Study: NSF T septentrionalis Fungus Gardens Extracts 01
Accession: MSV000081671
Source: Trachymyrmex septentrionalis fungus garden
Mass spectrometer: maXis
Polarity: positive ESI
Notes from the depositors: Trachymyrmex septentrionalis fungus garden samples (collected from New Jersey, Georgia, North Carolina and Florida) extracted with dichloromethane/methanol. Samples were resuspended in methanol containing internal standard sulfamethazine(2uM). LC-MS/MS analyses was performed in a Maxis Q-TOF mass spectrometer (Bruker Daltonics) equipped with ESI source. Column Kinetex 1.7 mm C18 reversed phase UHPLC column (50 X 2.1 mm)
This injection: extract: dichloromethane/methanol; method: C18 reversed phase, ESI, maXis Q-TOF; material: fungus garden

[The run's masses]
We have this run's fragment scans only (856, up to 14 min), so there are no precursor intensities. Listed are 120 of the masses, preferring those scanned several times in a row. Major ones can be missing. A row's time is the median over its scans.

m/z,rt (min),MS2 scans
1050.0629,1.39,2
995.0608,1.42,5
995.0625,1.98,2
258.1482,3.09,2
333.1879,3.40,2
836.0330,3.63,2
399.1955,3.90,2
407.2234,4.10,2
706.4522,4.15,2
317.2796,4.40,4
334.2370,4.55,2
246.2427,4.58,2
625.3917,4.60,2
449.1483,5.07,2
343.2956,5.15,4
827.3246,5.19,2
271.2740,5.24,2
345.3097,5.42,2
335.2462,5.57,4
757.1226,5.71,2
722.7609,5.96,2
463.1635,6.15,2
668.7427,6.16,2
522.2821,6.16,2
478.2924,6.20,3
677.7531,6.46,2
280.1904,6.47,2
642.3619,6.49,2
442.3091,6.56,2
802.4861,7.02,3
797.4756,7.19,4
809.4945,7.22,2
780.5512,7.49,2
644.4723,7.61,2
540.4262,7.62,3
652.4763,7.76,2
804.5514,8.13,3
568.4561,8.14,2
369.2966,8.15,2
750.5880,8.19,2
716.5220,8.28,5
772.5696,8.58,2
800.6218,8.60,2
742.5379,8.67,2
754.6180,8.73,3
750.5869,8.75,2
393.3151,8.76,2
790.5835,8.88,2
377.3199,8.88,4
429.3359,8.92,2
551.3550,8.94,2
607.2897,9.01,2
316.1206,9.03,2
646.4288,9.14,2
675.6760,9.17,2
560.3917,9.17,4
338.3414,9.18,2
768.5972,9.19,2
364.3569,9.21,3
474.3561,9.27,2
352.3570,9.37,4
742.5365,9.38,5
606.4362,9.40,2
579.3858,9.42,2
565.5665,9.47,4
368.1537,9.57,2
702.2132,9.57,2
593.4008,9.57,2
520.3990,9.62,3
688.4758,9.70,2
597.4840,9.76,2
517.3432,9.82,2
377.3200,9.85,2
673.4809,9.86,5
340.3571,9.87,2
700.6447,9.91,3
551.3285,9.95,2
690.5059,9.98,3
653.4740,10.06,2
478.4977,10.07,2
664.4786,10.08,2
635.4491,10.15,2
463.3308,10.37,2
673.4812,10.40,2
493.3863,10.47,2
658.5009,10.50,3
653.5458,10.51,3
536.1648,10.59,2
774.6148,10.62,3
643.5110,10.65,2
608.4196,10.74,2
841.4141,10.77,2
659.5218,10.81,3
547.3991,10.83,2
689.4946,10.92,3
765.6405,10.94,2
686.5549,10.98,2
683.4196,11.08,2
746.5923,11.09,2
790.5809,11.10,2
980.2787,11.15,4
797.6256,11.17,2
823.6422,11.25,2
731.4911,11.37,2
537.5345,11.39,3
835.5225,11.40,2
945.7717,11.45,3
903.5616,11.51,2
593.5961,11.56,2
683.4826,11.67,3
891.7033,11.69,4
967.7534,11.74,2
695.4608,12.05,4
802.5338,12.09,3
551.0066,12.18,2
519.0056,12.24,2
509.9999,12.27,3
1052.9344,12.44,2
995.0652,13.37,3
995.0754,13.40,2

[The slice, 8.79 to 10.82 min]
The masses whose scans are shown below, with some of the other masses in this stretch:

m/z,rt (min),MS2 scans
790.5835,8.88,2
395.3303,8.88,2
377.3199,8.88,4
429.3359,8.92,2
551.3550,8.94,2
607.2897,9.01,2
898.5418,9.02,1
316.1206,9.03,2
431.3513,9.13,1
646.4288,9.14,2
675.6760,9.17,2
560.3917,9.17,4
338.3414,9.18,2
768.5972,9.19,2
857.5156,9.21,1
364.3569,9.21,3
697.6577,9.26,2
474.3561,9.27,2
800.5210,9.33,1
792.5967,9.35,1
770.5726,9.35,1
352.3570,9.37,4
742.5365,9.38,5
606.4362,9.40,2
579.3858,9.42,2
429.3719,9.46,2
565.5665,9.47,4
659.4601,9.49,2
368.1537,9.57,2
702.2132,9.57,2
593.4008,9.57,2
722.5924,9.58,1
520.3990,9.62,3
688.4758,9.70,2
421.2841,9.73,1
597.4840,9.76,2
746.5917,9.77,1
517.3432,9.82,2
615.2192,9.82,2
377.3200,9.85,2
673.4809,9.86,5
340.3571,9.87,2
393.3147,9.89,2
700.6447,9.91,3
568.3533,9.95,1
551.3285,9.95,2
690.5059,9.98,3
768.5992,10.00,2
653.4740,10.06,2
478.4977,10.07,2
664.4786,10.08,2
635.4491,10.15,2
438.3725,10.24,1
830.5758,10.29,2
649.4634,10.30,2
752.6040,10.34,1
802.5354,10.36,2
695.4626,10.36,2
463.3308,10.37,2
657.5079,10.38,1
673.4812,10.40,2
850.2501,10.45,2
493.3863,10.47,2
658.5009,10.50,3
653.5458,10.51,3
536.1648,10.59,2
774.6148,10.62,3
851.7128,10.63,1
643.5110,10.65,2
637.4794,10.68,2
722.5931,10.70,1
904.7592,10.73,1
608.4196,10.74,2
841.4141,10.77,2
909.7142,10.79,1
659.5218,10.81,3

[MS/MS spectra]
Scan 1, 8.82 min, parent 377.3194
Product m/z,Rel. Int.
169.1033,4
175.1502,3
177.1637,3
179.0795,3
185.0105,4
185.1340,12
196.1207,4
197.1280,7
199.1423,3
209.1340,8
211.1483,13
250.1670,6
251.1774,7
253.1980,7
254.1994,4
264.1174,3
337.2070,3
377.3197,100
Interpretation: Best ion formula, uncertain: C28H41+. A better scan would help confirm this.

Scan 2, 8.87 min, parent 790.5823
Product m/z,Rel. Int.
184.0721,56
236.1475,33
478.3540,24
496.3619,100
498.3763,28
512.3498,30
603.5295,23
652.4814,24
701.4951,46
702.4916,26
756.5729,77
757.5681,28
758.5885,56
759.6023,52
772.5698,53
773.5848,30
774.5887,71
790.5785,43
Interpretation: Precursor loses H2O to 772.5698. No formula scored well. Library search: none.

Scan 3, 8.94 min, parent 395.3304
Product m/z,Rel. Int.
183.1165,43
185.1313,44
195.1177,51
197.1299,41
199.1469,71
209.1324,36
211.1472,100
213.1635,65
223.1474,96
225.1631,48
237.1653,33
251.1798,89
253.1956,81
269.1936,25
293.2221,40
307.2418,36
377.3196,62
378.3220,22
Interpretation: Composition C28H43O+; not identified further.
Annotated peaks:
183.1165 C14H15+
209.1324 C16H17+
211.1472 C16H19+
213.1635 C16H21+
223.1474 C17H19+
225.1631 C17H21+
251.1798 C19H23+
253.1956 C19H25+
307.2418 C23H31+ (loss of C5H12O)
377.3196 C28H41+ (loss of H2O)

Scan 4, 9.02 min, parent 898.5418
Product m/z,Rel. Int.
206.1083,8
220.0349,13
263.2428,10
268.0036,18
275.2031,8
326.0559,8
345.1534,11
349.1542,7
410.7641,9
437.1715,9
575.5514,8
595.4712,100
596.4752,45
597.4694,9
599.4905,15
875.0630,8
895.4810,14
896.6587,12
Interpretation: Best ion formula, uncertain: C45H82NNaO13P+. Another ion of the same compound would help confirm this.
Annotated peaks:
220.0349 C5H12NNaO5P+

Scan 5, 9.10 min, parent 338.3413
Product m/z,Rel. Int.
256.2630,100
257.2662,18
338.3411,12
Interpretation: [M+H]+ of C22H43NO; probably N-cyclohexylhexadecanamide, CCCCCCCCCCCCCCCC(=O)NC1CCCCC1 or a near isomer.
Annotated peaks:
256.2630 C16H34NO+ (loss of C6H10)
338.3411 C22H44NO+ precursor

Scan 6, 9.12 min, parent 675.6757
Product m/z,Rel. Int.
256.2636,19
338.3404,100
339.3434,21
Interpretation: Elutes with scan 5, and the two masses fit one molecule, C22H43NO, as [M+H]+ there and [2M+H]+ here. That would make the ion C44H87N2O2+.
Annotated peaks:
256.2636 C16H34NO+
338.3404 C22H44NO+

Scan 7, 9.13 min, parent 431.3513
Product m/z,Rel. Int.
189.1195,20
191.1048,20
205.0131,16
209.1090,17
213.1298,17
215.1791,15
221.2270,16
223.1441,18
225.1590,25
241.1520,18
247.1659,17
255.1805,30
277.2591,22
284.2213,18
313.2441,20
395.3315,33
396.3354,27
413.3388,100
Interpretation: Composition C28H47O3+; not identified further. Much of the strong signal is not assigned to this ion.

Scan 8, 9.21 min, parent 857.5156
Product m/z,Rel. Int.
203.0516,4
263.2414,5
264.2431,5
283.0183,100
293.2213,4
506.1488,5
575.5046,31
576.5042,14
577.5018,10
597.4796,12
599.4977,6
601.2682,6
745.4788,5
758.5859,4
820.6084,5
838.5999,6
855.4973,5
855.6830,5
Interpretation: Probably PI 34:2, C43H79O13P, as [M+Na]+.
Annotated peaks:
203.0516 C6H12NaO6+
283.0183 C6H13NaO9P+
575.5046 C37H67O4+
577.5018 C33H69O7+
599.4977 C37H68NaO4+

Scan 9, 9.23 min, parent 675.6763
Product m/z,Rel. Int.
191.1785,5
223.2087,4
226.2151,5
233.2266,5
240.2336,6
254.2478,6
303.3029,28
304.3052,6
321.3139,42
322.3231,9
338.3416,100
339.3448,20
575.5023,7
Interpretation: Elutes with scan 5, and the two masses fit one molecule, C22H43NO, as [M+H]+ there and [2M+H]+ here. So this ion is probably C44H87N2O2+.
Annotated peaks:
191.1785 C14H23+
233.2266 C17H29+
254.2478 C16H32NO+
303.3029 C22H39+
321.3139 C22H41O+
338.3416 C22H44NO+

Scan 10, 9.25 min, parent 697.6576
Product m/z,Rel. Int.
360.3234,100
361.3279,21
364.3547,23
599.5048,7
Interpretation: Comes out with scan 5, and the two masses fit one molecule, C22H43NO, as [M+H]+ there and [2M+Na]+ here. So this ion is probably C44H86N2NaO2+.
Annotated peaks:
360.3234 C22H43NNaO+
364.3547 C22H47NNaO+

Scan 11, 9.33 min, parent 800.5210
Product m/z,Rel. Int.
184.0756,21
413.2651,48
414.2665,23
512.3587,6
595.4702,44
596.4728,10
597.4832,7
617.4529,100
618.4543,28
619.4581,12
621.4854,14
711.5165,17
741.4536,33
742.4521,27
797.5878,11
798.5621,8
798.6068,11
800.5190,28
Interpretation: A weak lead: PC 36:6, C44H76NO8P, [M+Na]+.
Annotated peaks:
184.0756 C12H10NO+
742.4521 C41H68NaO8P+•
800.5190 C44H76NNaO8P+ precursor

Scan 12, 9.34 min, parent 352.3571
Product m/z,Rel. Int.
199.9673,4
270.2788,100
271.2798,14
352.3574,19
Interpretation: Likely formula C23H45NO ([M+H]+, ion C23H46NO+).
Annotated peaks:
270.2788 C17H36NO+ (loss of C6H10)
352.3574 C23H46NO+ precursor
Ranked candidates for C23H45NO [M+H]+:
N-cyclohexylheptadecanamide, CCCCCCCCCCCCCCCCC(=O)NC1CCCCC1, p=0.25
CCCCCCCCCCCCCCCC(=O)N(C)C1CCCCC1 (in silico), p=0.04
none of these, p=0.71

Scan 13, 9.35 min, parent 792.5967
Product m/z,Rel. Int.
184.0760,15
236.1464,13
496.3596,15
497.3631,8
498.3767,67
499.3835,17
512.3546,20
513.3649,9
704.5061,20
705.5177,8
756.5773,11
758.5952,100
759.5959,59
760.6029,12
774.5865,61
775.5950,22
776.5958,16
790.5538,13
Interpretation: Precursor loses H2O to 774.5865, 2 H2O to 756.5773. No formula scored well. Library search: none.

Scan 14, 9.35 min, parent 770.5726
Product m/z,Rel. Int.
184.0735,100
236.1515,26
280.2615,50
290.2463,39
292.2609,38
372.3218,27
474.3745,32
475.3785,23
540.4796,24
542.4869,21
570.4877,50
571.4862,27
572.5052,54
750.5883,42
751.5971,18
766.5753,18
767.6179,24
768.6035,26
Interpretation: The ion is best explained as C43H81NO8P+.
Annotated peaks:
184.0735 C5H15NO4P+
290.2463 C19H32NO+
475.3785 C30H51O4+
540.4796 C36H62NO2+
570.4877 C37H64NO3+
572.5052 C37H66NO3+

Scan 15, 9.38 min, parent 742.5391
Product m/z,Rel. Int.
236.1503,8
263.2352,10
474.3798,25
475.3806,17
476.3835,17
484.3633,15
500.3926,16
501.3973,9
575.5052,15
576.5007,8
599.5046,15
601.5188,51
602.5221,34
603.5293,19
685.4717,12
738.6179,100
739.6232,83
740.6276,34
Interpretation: phosphatidylethanolamine; PE 36:3; C41H76NO8P; [M+H]+.
Annotated peaks:
476.3835 C30H52O4+•
576.5007 C36H66NO4+
599.5046 C39H67O4+
601.5188 C39H69O4+

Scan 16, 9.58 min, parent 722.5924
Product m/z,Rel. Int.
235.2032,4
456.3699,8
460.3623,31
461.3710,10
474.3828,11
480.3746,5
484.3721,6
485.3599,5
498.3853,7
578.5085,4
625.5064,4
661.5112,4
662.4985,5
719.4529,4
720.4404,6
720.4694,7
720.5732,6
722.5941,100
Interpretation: Best ion formula, uncertain: C43H80NO7+.

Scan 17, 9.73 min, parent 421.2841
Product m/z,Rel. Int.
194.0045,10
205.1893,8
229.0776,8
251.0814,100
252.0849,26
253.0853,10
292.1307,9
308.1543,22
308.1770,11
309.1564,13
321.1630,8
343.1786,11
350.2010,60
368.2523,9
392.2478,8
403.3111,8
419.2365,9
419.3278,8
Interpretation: Best ion formula, uncertain: C27H37N2O2+.

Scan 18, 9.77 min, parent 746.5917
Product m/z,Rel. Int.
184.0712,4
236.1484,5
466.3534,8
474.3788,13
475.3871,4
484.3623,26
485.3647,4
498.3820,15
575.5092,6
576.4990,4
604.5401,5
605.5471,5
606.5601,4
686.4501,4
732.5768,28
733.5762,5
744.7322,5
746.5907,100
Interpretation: Best ion formula, uncertain: C45H80NO7+.
Annotated peaks:
236.1484 C10H22NO5+
466.3534 C27H48NO5+
474.3788 C26H52NO6+
484.3623 C27H50NO6+
576.4990 C36H66NO4+
604.5401 C39H72O4+•
605.5471 C39H73O4+
606.5601 C42H72NO+
732.5768 C44H78NO7+ (loss of CH2)
746.5907 C45H80NO7+ precursor

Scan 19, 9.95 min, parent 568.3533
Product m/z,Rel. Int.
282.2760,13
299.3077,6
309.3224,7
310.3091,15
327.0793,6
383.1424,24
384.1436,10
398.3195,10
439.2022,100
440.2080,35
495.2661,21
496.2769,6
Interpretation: Likely formula C34H47O4P ([M+NH4]+, ion C34H51NO4P+).
Annotated peaks:
310.3091 C20H40NO+
327.0793 C18H16O4P+
439.2022 C26H32O4P+
495.2661 C30H40O4P+ (loss of C4H11N)
Ranked candidates for C34H47O4P [M+NH4]+:
bis(2,4-ditert-butylphenyl) phenyl phosphate, CC(C)(C)c1ccc(OP(=O)(Oc2ccccc2)Oc2ccc(C(C)(C)C)cc2C(C)(C)C)c(C(C)(C)C)c1, p=0.10
none of these, p=0.90

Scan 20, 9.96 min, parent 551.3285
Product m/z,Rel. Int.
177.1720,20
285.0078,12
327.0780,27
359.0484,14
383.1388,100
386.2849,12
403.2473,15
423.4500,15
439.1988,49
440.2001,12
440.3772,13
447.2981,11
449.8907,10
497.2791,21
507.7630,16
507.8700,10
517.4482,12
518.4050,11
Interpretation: Comes out with scan 19, and together they fit one molecule, C34H47O4P, as [M+NH4]+ there and [M+H]+ here. The ion is then C34H48O4P+.

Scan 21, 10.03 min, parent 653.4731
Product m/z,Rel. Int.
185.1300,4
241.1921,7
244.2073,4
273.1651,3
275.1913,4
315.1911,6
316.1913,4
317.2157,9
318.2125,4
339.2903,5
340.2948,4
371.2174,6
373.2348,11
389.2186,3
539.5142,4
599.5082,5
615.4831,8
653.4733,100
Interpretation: Best ion formula, uncertain: C39H66NaO6+. Another ion of the same compound would help confirm this.

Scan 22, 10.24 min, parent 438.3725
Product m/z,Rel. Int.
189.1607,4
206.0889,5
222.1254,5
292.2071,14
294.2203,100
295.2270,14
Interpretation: Formula candidates: C30H48NO+ 0.31. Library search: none.

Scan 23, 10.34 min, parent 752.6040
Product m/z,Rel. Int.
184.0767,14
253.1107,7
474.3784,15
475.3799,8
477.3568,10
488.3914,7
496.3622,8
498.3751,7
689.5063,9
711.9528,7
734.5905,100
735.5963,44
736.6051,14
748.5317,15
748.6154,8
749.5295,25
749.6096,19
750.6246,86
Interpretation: Best ion formula, uncertain: C44H82NO8+.

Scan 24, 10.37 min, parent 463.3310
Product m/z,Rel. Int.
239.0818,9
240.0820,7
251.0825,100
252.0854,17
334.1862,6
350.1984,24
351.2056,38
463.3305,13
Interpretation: [M+H]+ of C30H42N2O2; a weak lead is 1,4-bis(octylamino)anthracene-9,10-dione, CCCCCCCCNc1ccc(NCCCCCCCC)c2c1C(=O)c1ccccc1C2=O or something close to it. Likely class: Anthracenes. A better scan would help confirm this.
Annotated peaks:
239.0818 C14H11N2O2+
251.0825 C15H11N2O2+
350.1984 C22H26N2O2+•
351.2056 C22H27N2O2+
463.3305 C30H43N2O2+ precursor

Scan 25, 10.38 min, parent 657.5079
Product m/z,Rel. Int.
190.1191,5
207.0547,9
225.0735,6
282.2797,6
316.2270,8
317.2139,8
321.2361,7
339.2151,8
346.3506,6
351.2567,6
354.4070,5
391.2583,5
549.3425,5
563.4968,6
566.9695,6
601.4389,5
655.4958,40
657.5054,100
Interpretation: Best ion formula, uncertain: C39H70NaO6+. A better scan would help confirm this.

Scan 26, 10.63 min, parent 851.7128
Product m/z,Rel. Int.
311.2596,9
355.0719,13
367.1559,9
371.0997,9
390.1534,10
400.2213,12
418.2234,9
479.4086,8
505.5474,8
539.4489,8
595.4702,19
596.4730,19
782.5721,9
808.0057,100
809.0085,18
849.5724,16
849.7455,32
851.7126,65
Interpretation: Best ion formula, uncertain: C55H95O6+. Much of the strong signal is not assigned to this ion.

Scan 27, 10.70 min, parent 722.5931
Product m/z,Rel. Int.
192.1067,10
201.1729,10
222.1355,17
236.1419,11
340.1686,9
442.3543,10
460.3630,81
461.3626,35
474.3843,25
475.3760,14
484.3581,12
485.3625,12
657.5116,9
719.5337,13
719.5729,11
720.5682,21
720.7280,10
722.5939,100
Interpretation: Best ion formula, uncertain: C43H80NO7+.

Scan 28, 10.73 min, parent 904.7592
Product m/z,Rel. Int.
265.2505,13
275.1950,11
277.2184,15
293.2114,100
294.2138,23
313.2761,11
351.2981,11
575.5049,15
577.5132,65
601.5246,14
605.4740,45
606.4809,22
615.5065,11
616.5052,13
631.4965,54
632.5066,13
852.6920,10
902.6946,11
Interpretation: Best ion formula, uncertain: C55H102NO8+.

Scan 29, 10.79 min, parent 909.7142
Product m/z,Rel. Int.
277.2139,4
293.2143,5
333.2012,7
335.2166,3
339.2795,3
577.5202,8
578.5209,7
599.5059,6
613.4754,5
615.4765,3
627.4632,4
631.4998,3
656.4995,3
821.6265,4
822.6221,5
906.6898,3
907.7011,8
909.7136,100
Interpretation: Composition C55H98NaO8+; not identified further. Another ion of the same compound would help confirm this.

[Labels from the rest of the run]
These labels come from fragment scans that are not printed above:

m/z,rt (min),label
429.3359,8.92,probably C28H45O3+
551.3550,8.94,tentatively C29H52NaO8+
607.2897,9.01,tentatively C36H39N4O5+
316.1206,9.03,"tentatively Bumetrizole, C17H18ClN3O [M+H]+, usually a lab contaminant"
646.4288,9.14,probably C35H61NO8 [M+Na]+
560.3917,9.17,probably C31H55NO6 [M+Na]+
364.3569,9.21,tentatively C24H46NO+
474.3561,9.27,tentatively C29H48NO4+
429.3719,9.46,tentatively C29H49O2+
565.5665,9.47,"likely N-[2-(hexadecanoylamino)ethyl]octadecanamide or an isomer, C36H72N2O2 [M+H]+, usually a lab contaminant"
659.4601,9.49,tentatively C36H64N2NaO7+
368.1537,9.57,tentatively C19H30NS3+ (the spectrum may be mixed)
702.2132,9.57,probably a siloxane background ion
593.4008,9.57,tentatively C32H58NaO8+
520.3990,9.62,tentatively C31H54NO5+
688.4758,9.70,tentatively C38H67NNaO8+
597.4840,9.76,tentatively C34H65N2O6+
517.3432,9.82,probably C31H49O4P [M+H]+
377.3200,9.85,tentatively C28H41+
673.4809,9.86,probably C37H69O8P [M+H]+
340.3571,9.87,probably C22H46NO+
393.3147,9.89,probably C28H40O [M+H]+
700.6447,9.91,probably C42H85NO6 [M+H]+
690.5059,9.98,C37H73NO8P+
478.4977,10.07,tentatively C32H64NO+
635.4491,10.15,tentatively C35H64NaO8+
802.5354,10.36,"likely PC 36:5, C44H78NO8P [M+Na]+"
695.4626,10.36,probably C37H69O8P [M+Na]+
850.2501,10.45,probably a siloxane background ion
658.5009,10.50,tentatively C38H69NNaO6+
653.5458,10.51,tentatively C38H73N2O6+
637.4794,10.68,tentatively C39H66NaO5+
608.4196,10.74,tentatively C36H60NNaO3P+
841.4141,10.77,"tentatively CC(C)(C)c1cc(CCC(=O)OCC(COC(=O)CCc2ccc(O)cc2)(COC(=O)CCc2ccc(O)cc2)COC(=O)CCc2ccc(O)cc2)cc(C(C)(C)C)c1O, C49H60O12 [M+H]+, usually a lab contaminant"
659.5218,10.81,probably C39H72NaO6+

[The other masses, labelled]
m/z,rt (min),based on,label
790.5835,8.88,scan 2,unlabelled
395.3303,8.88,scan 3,C28H43O+
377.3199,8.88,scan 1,tentatively C28H41+
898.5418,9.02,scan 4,tentatively C45H82NNaO13P+
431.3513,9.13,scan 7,probably C28H47O3+ (the spectrum may be mixed)
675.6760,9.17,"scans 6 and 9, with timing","probably [2M+H]+ of the molecule that gives 338.3414 (likely N-cyclohexylhexadecanamide or an isomer), usually a lab contaminant"
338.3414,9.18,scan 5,"likely N-cyclohexylhexadecanamide or an isomer, C22H43NO [M+H]+, usually a lab contaminant"
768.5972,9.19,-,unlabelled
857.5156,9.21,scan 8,"likely PI 34:2, C43H79O13P [M+Na]+"
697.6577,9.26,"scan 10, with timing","probably [2M+Na]+ of the molecule that gives 338.3414 (likely N-cyclohexylhexadecanamide or an isomer), usually a lab contaminant"
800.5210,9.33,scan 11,"tentatively PC 36:6, C44H76NO8P [M+Na]+"
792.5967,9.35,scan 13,unlabelled
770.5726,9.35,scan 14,C43H81NO8P+
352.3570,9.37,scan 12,probably C23H45NO [M+H]+
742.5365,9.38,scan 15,"PE 36:3, C41H76NO8P [M+H]+"
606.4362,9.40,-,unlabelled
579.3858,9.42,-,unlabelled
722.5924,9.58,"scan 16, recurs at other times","tentatively C43H80NO7+ (perhaps background, or a peak's tail)"
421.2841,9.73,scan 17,tentatively C27H37N2O2+
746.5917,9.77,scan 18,tentatively C45H80NO7+
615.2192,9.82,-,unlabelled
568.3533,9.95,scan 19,probably C34H47O4P [M+NH4]+
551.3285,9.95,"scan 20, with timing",probably [M+H]+ of the molecule that gives 568.3533 (C34H47O4P)
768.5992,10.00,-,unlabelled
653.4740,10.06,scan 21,tentatively C39H66NaO6+
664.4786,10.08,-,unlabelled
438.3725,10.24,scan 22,unlabelled
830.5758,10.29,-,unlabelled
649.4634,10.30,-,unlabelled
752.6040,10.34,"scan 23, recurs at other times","tentatively C44H82NO8+ (perhaps background, or a peak's tail)"
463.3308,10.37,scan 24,"tentatively 1,4-bis(octylamino)anthracene-9,10-dione or an isomer, C30H42N2O2 [M+H]+, usually a lab contaminant"
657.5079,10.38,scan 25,tentatively C39H70NaO6+
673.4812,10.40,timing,probably [M+H]+ of the molecule that gives 695.4626 (C37H69O8P)
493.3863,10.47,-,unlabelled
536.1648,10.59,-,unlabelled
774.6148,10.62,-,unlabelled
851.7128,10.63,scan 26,tentatively C55H95O6+ (the spectrum may be mixed)
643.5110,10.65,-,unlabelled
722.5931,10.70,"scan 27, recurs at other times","tentatively C43H80NO7+ (perhaps background, or a peak's tail)"
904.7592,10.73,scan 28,tentatively C55H102NO8+
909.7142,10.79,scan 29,probably C55H98NaO8+

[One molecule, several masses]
- At 9.18 min, 3 masses probably come from one molecule, likely N-cyclohexylhexadecanamide or an isomer (C22H43NO), usually a lab contaminant: 338.3414 [M+H]+, 675.6760 [2M+H]+ and 697.6577 [2M+Na]+.
- At 9.95 min, 2 masses probably come from one molecule, C34H47O4P: 568.3533 [M+NH4]+ and 551.3285 [M+H]+.
- At 10.36 min, 2 masses probably come from one molecule, C37H69O8P: 695.4626 [M+Na]+ and 673.4812 [M+H]+.